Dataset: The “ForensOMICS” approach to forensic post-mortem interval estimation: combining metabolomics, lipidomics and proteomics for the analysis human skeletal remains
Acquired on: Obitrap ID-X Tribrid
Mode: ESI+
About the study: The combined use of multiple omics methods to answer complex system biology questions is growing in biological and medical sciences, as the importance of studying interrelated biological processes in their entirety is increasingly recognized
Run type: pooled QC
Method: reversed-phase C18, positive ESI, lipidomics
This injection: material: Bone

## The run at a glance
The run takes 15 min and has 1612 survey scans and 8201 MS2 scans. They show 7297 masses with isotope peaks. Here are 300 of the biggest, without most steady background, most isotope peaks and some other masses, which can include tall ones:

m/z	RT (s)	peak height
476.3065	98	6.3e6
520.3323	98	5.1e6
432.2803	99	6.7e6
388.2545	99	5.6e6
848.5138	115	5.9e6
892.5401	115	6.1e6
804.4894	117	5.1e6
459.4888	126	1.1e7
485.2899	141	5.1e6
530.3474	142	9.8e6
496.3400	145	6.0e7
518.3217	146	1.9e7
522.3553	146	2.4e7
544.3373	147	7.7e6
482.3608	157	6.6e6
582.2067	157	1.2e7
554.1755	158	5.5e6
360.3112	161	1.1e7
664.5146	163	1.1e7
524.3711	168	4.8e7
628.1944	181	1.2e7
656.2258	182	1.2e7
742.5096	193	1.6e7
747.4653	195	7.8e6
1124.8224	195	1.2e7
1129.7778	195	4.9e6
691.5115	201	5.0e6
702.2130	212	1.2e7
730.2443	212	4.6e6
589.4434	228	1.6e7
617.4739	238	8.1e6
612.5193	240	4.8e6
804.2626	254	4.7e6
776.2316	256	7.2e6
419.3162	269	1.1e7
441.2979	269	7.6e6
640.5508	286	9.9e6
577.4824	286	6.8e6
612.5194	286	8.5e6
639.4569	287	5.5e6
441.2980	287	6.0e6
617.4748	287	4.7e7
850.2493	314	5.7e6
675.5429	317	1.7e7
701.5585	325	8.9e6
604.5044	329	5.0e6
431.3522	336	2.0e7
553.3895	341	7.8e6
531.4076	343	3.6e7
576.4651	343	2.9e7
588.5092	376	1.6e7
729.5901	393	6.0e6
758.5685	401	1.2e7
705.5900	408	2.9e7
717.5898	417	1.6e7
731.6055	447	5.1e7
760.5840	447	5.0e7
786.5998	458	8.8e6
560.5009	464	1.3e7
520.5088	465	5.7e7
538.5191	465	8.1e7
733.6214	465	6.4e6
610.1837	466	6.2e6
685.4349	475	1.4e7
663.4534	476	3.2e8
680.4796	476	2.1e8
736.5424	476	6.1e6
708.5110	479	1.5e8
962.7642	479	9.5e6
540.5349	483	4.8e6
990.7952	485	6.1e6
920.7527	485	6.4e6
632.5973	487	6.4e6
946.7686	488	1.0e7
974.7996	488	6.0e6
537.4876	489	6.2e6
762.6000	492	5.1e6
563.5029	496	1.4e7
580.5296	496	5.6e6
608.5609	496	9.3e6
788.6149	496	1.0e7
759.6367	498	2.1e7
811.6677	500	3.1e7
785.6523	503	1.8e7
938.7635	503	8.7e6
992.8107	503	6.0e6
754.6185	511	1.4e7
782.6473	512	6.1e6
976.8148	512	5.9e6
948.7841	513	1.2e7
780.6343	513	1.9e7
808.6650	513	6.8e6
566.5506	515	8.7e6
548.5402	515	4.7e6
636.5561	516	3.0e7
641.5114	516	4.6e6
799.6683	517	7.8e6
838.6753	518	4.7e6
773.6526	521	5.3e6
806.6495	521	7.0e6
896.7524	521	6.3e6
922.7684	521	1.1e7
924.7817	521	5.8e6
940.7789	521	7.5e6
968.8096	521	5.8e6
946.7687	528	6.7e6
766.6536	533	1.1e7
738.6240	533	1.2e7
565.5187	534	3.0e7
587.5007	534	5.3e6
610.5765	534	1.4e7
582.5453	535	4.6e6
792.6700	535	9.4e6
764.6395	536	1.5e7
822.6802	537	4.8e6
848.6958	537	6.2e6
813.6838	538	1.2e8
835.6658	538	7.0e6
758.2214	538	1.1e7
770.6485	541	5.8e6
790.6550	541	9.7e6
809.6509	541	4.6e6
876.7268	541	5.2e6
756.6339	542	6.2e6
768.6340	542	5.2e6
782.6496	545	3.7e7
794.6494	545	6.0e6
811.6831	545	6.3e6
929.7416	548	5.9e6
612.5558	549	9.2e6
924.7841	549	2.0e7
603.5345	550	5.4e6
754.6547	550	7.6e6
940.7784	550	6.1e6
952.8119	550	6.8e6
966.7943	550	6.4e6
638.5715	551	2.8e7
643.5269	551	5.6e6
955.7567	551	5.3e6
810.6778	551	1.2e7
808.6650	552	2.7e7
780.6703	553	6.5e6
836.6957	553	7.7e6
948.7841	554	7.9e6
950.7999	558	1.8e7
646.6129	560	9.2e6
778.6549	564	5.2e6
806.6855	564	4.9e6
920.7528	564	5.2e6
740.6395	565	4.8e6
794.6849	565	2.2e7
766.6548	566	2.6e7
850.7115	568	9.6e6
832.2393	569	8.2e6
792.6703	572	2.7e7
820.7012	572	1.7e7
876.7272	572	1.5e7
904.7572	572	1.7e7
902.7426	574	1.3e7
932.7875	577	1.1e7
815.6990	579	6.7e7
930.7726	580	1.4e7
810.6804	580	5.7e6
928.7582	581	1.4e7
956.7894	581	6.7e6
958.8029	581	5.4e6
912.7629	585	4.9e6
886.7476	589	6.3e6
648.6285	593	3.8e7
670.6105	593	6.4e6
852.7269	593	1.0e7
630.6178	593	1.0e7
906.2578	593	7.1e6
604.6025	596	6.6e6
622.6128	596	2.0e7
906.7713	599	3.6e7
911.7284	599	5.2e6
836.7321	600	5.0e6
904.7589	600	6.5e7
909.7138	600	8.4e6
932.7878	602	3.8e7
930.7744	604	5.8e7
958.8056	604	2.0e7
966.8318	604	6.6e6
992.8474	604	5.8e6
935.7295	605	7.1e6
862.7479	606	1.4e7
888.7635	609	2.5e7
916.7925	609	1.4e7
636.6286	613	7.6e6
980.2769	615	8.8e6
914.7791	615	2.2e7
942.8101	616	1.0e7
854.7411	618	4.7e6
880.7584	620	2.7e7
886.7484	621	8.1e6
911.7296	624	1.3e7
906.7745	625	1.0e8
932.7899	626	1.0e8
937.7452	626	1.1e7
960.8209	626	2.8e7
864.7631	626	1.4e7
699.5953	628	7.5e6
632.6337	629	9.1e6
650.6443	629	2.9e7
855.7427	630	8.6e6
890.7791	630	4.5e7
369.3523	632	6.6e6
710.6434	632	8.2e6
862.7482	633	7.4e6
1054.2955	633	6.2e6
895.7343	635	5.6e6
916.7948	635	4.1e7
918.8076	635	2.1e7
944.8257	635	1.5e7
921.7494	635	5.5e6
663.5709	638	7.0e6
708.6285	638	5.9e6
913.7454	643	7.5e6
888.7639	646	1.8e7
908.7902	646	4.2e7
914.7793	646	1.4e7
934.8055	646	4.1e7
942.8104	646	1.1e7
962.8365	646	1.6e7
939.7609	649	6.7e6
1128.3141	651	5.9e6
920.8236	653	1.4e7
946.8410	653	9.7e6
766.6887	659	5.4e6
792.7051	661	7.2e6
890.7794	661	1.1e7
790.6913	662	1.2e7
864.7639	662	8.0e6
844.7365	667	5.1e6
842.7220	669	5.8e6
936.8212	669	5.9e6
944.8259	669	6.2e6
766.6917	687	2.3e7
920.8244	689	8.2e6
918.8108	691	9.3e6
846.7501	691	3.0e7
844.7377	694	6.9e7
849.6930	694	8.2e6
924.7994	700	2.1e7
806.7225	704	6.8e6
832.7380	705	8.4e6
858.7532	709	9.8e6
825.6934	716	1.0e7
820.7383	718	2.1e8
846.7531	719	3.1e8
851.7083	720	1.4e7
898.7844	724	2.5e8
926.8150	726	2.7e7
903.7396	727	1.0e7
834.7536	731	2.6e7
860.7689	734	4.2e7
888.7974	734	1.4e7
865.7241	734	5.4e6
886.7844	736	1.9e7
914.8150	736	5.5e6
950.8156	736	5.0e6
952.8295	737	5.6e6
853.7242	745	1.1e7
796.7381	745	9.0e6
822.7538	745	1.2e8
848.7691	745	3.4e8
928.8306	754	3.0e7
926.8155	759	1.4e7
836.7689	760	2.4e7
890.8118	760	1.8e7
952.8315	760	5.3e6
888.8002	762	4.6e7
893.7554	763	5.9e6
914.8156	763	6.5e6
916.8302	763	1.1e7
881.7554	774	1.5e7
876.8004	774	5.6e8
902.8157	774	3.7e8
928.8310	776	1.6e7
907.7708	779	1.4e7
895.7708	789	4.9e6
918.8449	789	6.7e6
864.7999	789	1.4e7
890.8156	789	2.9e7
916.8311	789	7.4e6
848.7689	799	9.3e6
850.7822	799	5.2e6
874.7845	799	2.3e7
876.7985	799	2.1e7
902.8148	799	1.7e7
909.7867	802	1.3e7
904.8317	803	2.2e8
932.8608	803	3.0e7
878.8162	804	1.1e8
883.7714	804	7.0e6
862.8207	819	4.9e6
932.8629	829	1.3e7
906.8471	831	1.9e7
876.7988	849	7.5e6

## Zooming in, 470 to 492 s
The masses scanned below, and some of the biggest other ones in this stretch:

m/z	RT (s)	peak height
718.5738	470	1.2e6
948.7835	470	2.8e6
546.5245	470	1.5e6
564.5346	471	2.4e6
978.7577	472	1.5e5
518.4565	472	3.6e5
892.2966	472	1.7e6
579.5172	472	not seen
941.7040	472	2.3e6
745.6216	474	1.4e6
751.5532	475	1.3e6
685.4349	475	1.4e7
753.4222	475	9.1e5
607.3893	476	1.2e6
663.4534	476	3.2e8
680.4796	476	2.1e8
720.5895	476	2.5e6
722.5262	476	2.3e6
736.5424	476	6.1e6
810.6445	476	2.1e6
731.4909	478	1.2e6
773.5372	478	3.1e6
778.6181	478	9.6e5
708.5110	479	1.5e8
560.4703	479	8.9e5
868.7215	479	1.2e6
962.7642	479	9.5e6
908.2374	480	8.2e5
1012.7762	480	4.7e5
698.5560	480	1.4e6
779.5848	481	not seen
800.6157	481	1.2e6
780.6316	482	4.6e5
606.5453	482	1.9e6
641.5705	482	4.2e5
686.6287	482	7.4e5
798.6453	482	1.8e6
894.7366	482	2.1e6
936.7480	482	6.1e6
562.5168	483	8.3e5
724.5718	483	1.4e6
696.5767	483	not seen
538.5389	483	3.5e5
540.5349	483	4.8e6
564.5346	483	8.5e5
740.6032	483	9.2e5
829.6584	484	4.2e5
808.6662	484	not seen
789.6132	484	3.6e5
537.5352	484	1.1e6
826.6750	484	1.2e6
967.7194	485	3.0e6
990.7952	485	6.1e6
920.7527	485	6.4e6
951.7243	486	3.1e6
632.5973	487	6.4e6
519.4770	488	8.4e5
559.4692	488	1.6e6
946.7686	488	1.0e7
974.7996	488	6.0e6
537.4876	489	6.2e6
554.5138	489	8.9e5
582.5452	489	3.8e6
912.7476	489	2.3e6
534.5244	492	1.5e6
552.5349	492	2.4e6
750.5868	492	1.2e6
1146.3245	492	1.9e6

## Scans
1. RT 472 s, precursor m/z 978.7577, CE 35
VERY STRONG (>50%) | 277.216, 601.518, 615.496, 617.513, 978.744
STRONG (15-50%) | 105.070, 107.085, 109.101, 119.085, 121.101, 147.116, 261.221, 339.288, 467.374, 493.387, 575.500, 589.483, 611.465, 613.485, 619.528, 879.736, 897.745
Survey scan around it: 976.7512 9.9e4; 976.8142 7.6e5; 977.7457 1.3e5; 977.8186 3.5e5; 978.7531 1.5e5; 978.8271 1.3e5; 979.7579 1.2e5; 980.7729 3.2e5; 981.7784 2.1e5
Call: Low-mass fragments fit 147.116 C11H15+, 121.101 C9H13+, 119.085 C9H11+, 109.101 C8H13+, 107.085 C8H11+, 105.070 C8H9+.

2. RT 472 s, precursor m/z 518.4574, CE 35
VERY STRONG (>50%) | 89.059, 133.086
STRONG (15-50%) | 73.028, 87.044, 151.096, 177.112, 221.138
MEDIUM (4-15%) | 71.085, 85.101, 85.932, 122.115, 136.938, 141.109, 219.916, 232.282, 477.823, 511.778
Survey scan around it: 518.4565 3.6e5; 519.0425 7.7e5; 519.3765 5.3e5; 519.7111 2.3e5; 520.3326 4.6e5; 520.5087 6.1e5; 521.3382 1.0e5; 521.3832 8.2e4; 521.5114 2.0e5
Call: Low-mass fragments fit 151.096 C6H15O4+, 89.059 C4H9O2+, 87.044 C4H7O2+, 85.101 C6H13+, 73.028 C3H5O2+, 71.085 C5H11+. Commonly read as 89.059 (polyethylene glycol unit), though other structures fit. The spectrum may be mixed.

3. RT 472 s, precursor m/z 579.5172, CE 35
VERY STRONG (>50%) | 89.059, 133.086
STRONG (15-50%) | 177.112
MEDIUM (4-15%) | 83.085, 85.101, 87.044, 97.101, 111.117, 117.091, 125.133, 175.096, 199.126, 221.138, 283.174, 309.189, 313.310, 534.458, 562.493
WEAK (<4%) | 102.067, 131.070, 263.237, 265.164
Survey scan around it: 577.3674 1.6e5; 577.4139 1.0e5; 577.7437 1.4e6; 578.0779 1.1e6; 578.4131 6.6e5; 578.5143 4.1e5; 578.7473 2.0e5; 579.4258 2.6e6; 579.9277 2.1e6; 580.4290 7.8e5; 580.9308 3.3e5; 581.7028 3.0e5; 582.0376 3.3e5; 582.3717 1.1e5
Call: Low-mass fragments fit 117.091 C6H13O2+, 111.117 C8H15+, 97.101 C7H13+, 89.059 C4H9O2+, 87.044 C4H7O2+, 85.101 C6H13+, 83.085 C6H11+. Commonly read as 89.059 (polyethylene glycol unit), though other structures fit.

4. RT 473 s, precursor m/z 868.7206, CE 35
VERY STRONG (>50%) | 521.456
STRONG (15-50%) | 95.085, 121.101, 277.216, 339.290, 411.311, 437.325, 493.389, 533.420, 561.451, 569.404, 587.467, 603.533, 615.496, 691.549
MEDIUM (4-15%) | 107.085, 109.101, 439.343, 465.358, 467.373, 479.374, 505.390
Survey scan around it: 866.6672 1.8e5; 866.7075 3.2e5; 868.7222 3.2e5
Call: Low-mass fragments fit 121.101 C9H13+, 109.101 C8H13+, 107.085 C8H11+, 95.085 C7H11+.

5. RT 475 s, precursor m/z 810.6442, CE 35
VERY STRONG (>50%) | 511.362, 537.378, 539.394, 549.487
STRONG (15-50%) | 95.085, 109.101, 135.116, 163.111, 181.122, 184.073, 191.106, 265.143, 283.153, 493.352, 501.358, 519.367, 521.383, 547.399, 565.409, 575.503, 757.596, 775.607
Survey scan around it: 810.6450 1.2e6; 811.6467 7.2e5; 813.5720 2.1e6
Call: Mass differences fit H2O + NH3 to 775.607. Low-mass fragments fit 163.111 C11H15O+, 135.116 C10H15+, 109.101 C8H13+, 95.085 C7H11+.

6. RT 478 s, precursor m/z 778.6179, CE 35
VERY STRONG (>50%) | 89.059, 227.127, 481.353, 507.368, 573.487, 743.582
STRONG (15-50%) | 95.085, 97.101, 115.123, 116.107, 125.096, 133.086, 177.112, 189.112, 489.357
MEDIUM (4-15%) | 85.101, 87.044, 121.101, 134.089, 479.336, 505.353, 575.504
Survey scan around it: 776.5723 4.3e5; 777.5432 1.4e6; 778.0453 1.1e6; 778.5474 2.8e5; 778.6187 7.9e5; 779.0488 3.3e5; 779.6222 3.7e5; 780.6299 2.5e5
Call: Mass differences fit H2O + NH3 to 743.582. Low-mass fragments fit 125.096 C8H13O+, 121.101 C9H13+, 116.107 C6H14NO+, 115.123 C6H15N2+, 97.101 C7H13+, 95.085 C7H11+, 89.059 C4H9O2+, 87.044 C4H7O2+, 85.101 C6H13+. Commonly read as 89.059 (polyethylene glycol unit), though other structures fit. The spectrum may be mixed.

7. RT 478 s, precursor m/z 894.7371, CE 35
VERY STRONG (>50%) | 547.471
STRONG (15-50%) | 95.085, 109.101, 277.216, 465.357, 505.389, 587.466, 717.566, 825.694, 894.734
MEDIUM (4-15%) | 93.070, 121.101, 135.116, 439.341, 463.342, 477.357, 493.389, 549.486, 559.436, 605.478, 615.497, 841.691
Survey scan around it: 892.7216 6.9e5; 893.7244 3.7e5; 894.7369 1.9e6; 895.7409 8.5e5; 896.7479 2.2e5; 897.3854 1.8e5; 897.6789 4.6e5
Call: Low-mass fragments fit 135.116 C10H15+, 121.101 C9H13+, 109.101 C8H13+, 95.085 C7H11+, 93.070 C7H9+.

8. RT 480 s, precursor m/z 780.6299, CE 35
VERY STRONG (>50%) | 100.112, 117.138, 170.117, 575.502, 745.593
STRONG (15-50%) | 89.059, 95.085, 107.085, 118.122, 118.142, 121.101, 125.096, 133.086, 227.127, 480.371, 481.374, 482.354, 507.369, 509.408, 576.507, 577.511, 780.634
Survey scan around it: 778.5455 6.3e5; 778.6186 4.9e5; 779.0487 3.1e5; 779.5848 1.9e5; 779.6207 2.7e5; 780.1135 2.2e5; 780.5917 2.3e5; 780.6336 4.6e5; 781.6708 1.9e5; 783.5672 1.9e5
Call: Mass differences fit H2O + NH3 to 745.593. Low-mass fragments fit 170.117 C9H16NO2+, 125.096 C8H13O+, 121.101 C9H13+, 118.122 C6H16NO+, 117.138 C6H17N2+, 107.085 C8H11+, 100.112 C6H14N+, 95.085 C7H11+, 89.059 C4H9O2+. Commonly read as 89.059 (polyethylene glycol unit), though other structures fit.

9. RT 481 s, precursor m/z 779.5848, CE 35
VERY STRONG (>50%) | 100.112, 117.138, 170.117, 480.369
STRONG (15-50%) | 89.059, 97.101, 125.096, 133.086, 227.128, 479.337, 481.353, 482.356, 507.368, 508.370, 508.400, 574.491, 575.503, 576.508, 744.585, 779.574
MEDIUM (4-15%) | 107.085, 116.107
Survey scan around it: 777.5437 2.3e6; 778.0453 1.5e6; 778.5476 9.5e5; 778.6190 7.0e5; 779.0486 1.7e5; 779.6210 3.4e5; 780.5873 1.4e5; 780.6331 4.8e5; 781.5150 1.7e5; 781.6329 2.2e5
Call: Low-mass fragments fit 170.117 C9H16NO2+, 125.096 C8H13O+, 117.138 C6H17N2+, 116.107 C6H14NO+, 107.085 C8H11+, 100.112 C6H14N+, 97.101 C7H13+, 89.059 C4H9O2+. Commonly read as 89.059 (polyethylene glycol unit), though other structures fit.

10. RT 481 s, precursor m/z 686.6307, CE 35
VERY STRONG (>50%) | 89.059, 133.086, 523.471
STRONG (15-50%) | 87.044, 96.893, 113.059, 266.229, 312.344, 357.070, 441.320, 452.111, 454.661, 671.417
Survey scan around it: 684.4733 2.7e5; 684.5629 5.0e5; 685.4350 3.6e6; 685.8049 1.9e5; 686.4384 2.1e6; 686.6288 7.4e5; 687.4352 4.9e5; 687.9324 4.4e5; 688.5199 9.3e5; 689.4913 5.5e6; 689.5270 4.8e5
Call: Low-mass fragments fit 113.059 C6H9O2+, 89.059 C4H9O2+, 87.044 C4H7O2+. Commonly read as 89.059 (polyethylene glycol unit), though other structures fit. The spectrum may be mixed.

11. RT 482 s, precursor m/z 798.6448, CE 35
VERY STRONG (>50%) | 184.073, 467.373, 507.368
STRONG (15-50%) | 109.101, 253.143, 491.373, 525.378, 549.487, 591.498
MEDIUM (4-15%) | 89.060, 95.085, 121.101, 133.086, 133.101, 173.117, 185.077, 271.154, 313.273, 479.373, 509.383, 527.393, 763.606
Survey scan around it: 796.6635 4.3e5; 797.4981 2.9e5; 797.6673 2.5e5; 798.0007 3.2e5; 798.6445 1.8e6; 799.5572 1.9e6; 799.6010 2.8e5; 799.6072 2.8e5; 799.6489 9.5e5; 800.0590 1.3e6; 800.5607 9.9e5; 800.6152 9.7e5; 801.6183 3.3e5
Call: Mass differences fit H2O + NH3 to 763.606. Low-mass fragments fit 173.117 C9H17O3+, 121.101 C9H13+, 109.101 C8H13+, 95.085 C7H11+, 89.060 C4H9O2+.

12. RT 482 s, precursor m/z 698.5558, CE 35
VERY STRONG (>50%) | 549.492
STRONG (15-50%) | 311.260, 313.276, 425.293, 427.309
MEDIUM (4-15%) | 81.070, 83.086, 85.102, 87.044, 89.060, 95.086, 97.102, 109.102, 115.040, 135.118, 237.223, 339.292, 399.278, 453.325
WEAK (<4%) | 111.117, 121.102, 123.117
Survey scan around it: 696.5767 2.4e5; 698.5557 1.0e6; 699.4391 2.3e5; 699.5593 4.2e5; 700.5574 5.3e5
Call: Ion formula probably C40H76NO8+.

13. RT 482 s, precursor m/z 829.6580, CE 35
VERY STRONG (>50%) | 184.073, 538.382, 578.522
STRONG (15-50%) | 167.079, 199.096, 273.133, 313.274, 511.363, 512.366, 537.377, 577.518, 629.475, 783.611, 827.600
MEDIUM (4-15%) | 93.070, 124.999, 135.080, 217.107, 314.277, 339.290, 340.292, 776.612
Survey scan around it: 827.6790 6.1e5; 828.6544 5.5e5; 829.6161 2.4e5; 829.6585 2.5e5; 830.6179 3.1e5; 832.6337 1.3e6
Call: Low-mass fragments fit 135.080 C9H11O+, 93.070 C7H9+.

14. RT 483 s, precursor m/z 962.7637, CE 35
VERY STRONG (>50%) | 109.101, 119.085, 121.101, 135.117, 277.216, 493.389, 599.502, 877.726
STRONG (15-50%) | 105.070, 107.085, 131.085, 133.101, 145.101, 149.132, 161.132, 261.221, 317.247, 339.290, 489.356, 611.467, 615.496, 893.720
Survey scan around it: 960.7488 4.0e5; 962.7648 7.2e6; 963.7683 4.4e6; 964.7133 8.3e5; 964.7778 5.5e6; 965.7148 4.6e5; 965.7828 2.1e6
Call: Ion formula probably C57H104NO10+. Another ion of the same compound would help confirm this. Estimated probability 0.59.
Peak assignments:
  105.070 C8H9+
  107.085 C8H11+
  109.101 C8H13+
  119.085 C9H11+
  121.101 C9H13+
  131.085 C10H11+
  135.117 C10H15+
  145.101 C11H13+
  149.132 C11H17+
  161.132 C12H17+
  261.221 C18H29O+
  277.216 C18H29O2+
  317.247 C21H33O2+
  339.290 C21H39O3+
  489.356 C30H49O5+
  493.389 C30H53O5+
  599.502 C39H67O4+
  615.496 C39H67O5+

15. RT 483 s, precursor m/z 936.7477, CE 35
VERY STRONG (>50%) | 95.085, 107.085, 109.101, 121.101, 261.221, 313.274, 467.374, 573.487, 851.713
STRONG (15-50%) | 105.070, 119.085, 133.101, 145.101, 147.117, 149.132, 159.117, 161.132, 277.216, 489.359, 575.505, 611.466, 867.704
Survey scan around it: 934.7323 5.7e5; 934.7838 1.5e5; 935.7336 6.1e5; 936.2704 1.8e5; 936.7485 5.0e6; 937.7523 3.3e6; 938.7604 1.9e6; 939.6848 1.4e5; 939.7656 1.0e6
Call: Low-mass fragments fit 161.132 C12H17+, 159.117 C12H15+, 149.132 C11H17+, 147.117 C11H15+, 145.101 C11H13+, 121.101 C9H13+, 119.085 C9H11+, 109.101 C8H13+, 107.085 C8H11+, 105.070 C8H9+, 95.085 C7H11+.

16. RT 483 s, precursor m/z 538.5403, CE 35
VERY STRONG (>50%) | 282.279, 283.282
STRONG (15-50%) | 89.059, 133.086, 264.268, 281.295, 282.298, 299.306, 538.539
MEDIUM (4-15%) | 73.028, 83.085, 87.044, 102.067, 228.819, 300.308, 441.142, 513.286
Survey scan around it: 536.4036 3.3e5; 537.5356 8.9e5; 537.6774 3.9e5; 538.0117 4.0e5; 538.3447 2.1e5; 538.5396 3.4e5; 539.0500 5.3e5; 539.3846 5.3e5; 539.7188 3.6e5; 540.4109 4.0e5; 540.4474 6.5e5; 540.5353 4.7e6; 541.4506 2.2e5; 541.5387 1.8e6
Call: [M+H]+ of C34H68N2O2; a weak lead is N-[2-(hexadecanoylamino)ethyl]hexadecanamide, CCCCCCCCCCCCCCCC(=O)NCCNC(=O)CCCCCCCCCCCCCCC or something close to it. The selected precursor is its M+1 isotope peak. Estimated probability 0.62. The spectrum may be mixed.

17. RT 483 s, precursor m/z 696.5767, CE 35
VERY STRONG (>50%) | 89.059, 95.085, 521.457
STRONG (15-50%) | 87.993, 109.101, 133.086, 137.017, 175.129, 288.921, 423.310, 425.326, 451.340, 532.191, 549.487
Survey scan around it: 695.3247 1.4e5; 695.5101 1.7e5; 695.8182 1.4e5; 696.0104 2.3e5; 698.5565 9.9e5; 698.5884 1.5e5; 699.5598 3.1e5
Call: Ion formula probably C41H78NO7+. Estimated probability 0.78.
Peak assignments:
  95.085 C7H11+
  109.101 C8H13+
  423.310 C25H43O5+
  425.326 C25H45O5+
  451.340 C27H47O5+
  521.457 C33H61O4+
  549.487 C35H65O4+

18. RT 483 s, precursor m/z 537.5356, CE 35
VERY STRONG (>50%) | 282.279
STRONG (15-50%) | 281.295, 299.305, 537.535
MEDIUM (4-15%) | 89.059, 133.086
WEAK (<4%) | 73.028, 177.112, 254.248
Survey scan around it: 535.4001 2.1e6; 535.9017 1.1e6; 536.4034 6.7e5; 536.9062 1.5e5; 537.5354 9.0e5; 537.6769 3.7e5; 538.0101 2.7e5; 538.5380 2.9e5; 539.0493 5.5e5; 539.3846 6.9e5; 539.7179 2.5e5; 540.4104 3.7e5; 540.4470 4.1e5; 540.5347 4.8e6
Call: [M+H]+ of C34H68N2O2; a weak lead is N-[2-(hexadecanoylamino)ethyl]hexadecanamide, CCCCCCCCCCCCCCCC(=O)NCCNC(=O)CCCCCCCCCCCCCCC or something close to it. Estimated probability 0.51. Likely class: Fatty Acyls.
Peak assignments:
  281.295 C18H37N2+
  282.279 C18H36NO+
  299.305 C18H39N2O+
  537.535 C34H69N2O2+ (precursor)
Candidates for C34H68N2O2 [M+H]+, with the chance of each:
  N-[2-(hexadecanoylamino)ethyl]hexadecanamide, CCCCCCCCCCCCCCCC(=O)NCCNC(=O)CCCCCCCCCCCCCCC 40%
  2-hexyl-N-[2-(2-hexyldecanoylamino)ethyl]decanamide, CCCCCCCCC(CCCCCC)C(=O)NCCNC(=O)C(CCCCCC)CCCCCCCC 5%
  something else 55%

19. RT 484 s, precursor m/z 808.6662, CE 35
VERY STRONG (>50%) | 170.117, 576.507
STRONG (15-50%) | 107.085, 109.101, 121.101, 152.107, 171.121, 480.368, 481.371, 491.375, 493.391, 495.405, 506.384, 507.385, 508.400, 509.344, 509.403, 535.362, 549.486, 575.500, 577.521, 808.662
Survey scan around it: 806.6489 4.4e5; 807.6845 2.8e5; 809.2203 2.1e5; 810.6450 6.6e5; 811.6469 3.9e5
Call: Ion formula probably C48H90NO8+. A better scan would help confirm this. Estimated probability 0.74.
Peak assignments:
  107.085 C8H11+
  109.101 C8H13+
  121.101 C9H13+
  152.107 C9H14NO+
  170.117 C9H16NO2+
  480.368 C28H50NO5+
  481.371 C25H53O8+
  495.405 C30H55O5+
  506.384 C30H52NO5+
  508.400 C30H54NO5+
  509.403 C27H57O8+
  549.486 C35H65O4+
  575.500 C37H67O4+
  808.662 C48H90NO8+ (precursor)

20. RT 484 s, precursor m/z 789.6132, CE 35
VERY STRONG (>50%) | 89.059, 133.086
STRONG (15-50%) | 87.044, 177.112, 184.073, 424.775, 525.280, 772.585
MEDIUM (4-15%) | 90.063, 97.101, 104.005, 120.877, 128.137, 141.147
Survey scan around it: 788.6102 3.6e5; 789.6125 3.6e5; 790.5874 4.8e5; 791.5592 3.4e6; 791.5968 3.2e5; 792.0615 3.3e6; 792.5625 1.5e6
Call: Mass differences fit NH3 to 772.585. Low-mass fragments fit 97.101 C7H13+, 89.059 C4H9O2+, 87.044 C4H7O2+. Commonly read as 89.059 (polyethylene glycol unit), though other structures fit.

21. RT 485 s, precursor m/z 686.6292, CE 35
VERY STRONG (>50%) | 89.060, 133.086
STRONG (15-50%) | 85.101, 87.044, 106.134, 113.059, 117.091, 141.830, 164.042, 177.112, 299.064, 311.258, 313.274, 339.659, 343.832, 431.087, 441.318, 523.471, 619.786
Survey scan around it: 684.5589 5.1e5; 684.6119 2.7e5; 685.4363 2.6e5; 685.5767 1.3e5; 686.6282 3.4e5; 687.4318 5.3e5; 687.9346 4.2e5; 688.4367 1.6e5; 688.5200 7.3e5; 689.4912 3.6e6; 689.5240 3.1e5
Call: Low-mass fragments fit 117.091 C6H13O2+, 113.059 C6H9O2+, 89.060 C4H9O2+, 87.044 C4H7O2+, 85.101 C6H13+. Commonly read as 89.060 (polyethylene glycol unit), though other structures fit.

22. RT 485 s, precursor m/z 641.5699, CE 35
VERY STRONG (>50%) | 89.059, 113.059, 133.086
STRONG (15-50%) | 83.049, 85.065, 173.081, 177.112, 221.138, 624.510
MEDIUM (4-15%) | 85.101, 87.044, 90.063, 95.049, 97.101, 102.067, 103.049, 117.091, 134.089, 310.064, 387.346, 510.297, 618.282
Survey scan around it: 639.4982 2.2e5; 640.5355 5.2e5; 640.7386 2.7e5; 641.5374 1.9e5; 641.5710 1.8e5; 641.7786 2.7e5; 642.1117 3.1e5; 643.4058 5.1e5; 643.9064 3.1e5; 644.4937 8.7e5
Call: Ion formula probably C39H77O6+. Estimated probability 0.80. The spectrum may be mixed.
Peak assignments:
  83.049 C5H7O+
  85.065 C5H9O+
  85.101 C6H13+
  87.044 C4H7O2+
  95.049 C6H7O+
  97.101 C7H13+
  113.059 C6H9O2+
  117.091 C6H13O2+
  173.081 C8H13O4+
  387.346 C23H47O4+

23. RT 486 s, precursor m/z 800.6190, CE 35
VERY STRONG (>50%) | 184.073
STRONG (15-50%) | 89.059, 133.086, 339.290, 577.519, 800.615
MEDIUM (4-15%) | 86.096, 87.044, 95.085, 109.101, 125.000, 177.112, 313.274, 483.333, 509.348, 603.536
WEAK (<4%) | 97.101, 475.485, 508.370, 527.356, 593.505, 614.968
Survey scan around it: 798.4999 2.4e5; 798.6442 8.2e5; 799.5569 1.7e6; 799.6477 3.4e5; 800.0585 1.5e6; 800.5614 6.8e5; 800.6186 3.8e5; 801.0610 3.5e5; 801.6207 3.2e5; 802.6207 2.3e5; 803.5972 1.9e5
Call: Ion formula probably C45H87NO8P+. A better scan would help confirm this. Estimated probability 0.77. The spectrum may be mixed.
Peak assignments:
  86.096 C5H12N+
  87.044 C4H7O2+
  95.085 C7H11+
  109.101 C8H13+
  125.000 C2H6O4P+
  184.073 C5H15NO4P+
  313.274 C19H37O3+
  339.290 C21H39O3+
  577.519 C37H69O4+
  800.615 C45H87NO8P+ (precursor)

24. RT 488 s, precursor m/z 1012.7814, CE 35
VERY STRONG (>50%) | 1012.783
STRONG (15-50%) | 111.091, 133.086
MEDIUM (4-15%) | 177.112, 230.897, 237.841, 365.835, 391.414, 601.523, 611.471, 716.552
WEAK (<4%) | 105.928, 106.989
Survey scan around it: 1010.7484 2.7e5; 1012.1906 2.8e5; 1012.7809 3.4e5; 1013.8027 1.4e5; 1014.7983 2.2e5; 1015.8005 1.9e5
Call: Low-mass fragments fit 111.091 C6H11N2+.

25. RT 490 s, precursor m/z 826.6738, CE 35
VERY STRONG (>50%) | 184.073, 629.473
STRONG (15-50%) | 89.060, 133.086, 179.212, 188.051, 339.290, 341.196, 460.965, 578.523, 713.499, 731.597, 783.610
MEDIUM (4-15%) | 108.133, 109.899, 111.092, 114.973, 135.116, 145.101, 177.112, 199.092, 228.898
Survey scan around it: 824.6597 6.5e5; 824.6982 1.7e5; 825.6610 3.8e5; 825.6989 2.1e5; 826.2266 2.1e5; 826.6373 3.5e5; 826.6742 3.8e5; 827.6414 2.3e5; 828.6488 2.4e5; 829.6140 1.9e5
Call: Low-mass fragments fit 145.101 C11H13+, 135.116 C10H15+, 111.092 C6H11N2+, 89.060 C4H9O2+. Commonly read as 89.060 (polyethylene glycol unit), though other structures fit. The spectrum may be mixed.

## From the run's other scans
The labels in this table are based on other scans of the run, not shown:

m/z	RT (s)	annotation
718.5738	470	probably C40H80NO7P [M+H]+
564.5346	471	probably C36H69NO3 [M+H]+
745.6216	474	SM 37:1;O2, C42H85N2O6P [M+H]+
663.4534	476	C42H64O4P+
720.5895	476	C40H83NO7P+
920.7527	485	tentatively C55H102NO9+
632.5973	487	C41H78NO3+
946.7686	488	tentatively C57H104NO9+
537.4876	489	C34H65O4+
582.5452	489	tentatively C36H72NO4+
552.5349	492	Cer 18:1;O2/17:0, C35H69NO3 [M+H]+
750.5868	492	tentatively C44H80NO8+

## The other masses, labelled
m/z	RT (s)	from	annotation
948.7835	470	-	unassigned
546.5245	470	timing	probably [M+H-H2O]+ of the molecule that gives 564.5346 (C36H69NO3)
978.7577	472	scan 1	unassigned
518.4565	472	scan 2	unassigned
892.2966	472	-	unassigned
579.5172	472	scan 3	unassigned
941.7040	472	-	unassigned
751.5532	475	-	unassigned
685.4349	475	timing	probably [M+Na]+ of the molecule that gives 663.4534 (C42H63O4P)
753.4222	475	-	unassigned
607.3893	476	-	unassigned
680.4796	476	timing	probably [M+NH4]+ of the molecule that gives 663.4534 (C42H63O4P)
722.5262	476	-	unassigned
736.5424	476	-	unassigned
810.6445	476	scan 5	unassigned
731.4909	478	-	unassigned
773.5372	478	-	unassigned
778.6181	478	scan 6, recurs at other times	unassigned (perhaps background, or a peak's tail)
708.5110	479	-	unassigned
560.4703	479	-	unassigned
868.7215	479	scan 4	unassigned
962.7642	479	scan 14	tentatively C57H104NO10+
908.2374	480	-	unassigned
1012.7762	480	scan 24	unassigned
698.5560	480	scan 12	tentatively C40H76NO8+
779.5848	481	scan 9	unassigned
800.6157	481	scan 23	tentatively C45H87NO8P+ (the spectrum may be mixed)
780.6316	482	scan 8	unassigned
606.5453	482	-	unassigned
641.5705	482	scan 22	tentatively C39H77O6+ (the spectrum may be mixed)
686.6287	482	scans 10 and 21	unassigned
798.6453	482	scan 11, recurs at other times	unassigned (perhaps background, or a peak's tail)
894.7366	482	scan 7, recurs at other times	unassigned (perhaps background, or a peak's tail)
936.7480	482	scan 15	unassigned
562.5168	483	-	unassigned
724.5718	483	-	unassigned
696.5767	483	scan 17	tentatively C41H78NO7+ (not in the survey scan, so doubtful)
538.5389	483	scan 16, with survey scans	probably an isotope peak of 537.5352
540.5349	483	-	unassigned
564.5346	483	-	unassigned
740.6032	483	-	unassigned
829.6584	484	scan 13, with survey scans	probably an isotope peak of 828.6537
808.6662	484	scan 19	tentatively C48H90NO8+ (not in the survey scan, so doubtful)
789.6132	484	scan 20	unassigned
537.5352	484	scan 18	tentatively N-[2-(hexadecanoylamino)ethyl]hexadecanamide or an isomer, C34H68N2O2 [M+H]+, usually a lab contaminant
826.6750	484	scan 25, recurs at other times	unassigned (perhaps background, or a peak's tail)
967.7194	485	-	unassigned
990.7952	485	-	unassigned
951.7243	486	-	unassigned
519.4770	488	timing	probably [M+H-H2O]+ of the molecule that gives 537.4876 (C34H64O4)
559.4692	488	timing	probably [M+Na]+ of the molecule that gives 537.4876 (C34H64O4)
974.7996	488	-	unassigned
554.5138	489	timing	probably [M+NH4]+ of the molecule that gives 537.4876 (C34H64O4)
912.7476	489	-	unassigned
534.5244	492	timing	probably [M+H-H2O]+ of the molecule that gives 552.5349 (Cer 18:1;O2/17:0)
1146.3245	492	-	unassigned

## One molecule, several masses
- At 471 s, 2 masses probably come from one molecule, C36H69NO3: 564.5346 [M+H]+ and 546.5245 [M+H-H2O]+.
- At 476 s, 3 masses probably come from one molecule, C42H63O4P: 663.4534 [M+H]+, 685.4349 [M+Na]+ and 680.4796 [M+NH4]+.
- At 489 s, 4 masses probably come from one molecule, C34H64O4: 537.4876 [M+H]+, 559.4692 [M+Na]+, 554.5138 [M+NH4]+ and 519.4770 [M+H-H2O]+.
- At 492 s, 2 masses probably come from one molecule, Cer 18:1;O2/17:0 (C35H69NO3): 552.5349 [M+H]+ and 534.5244 [M+H-H2O]+.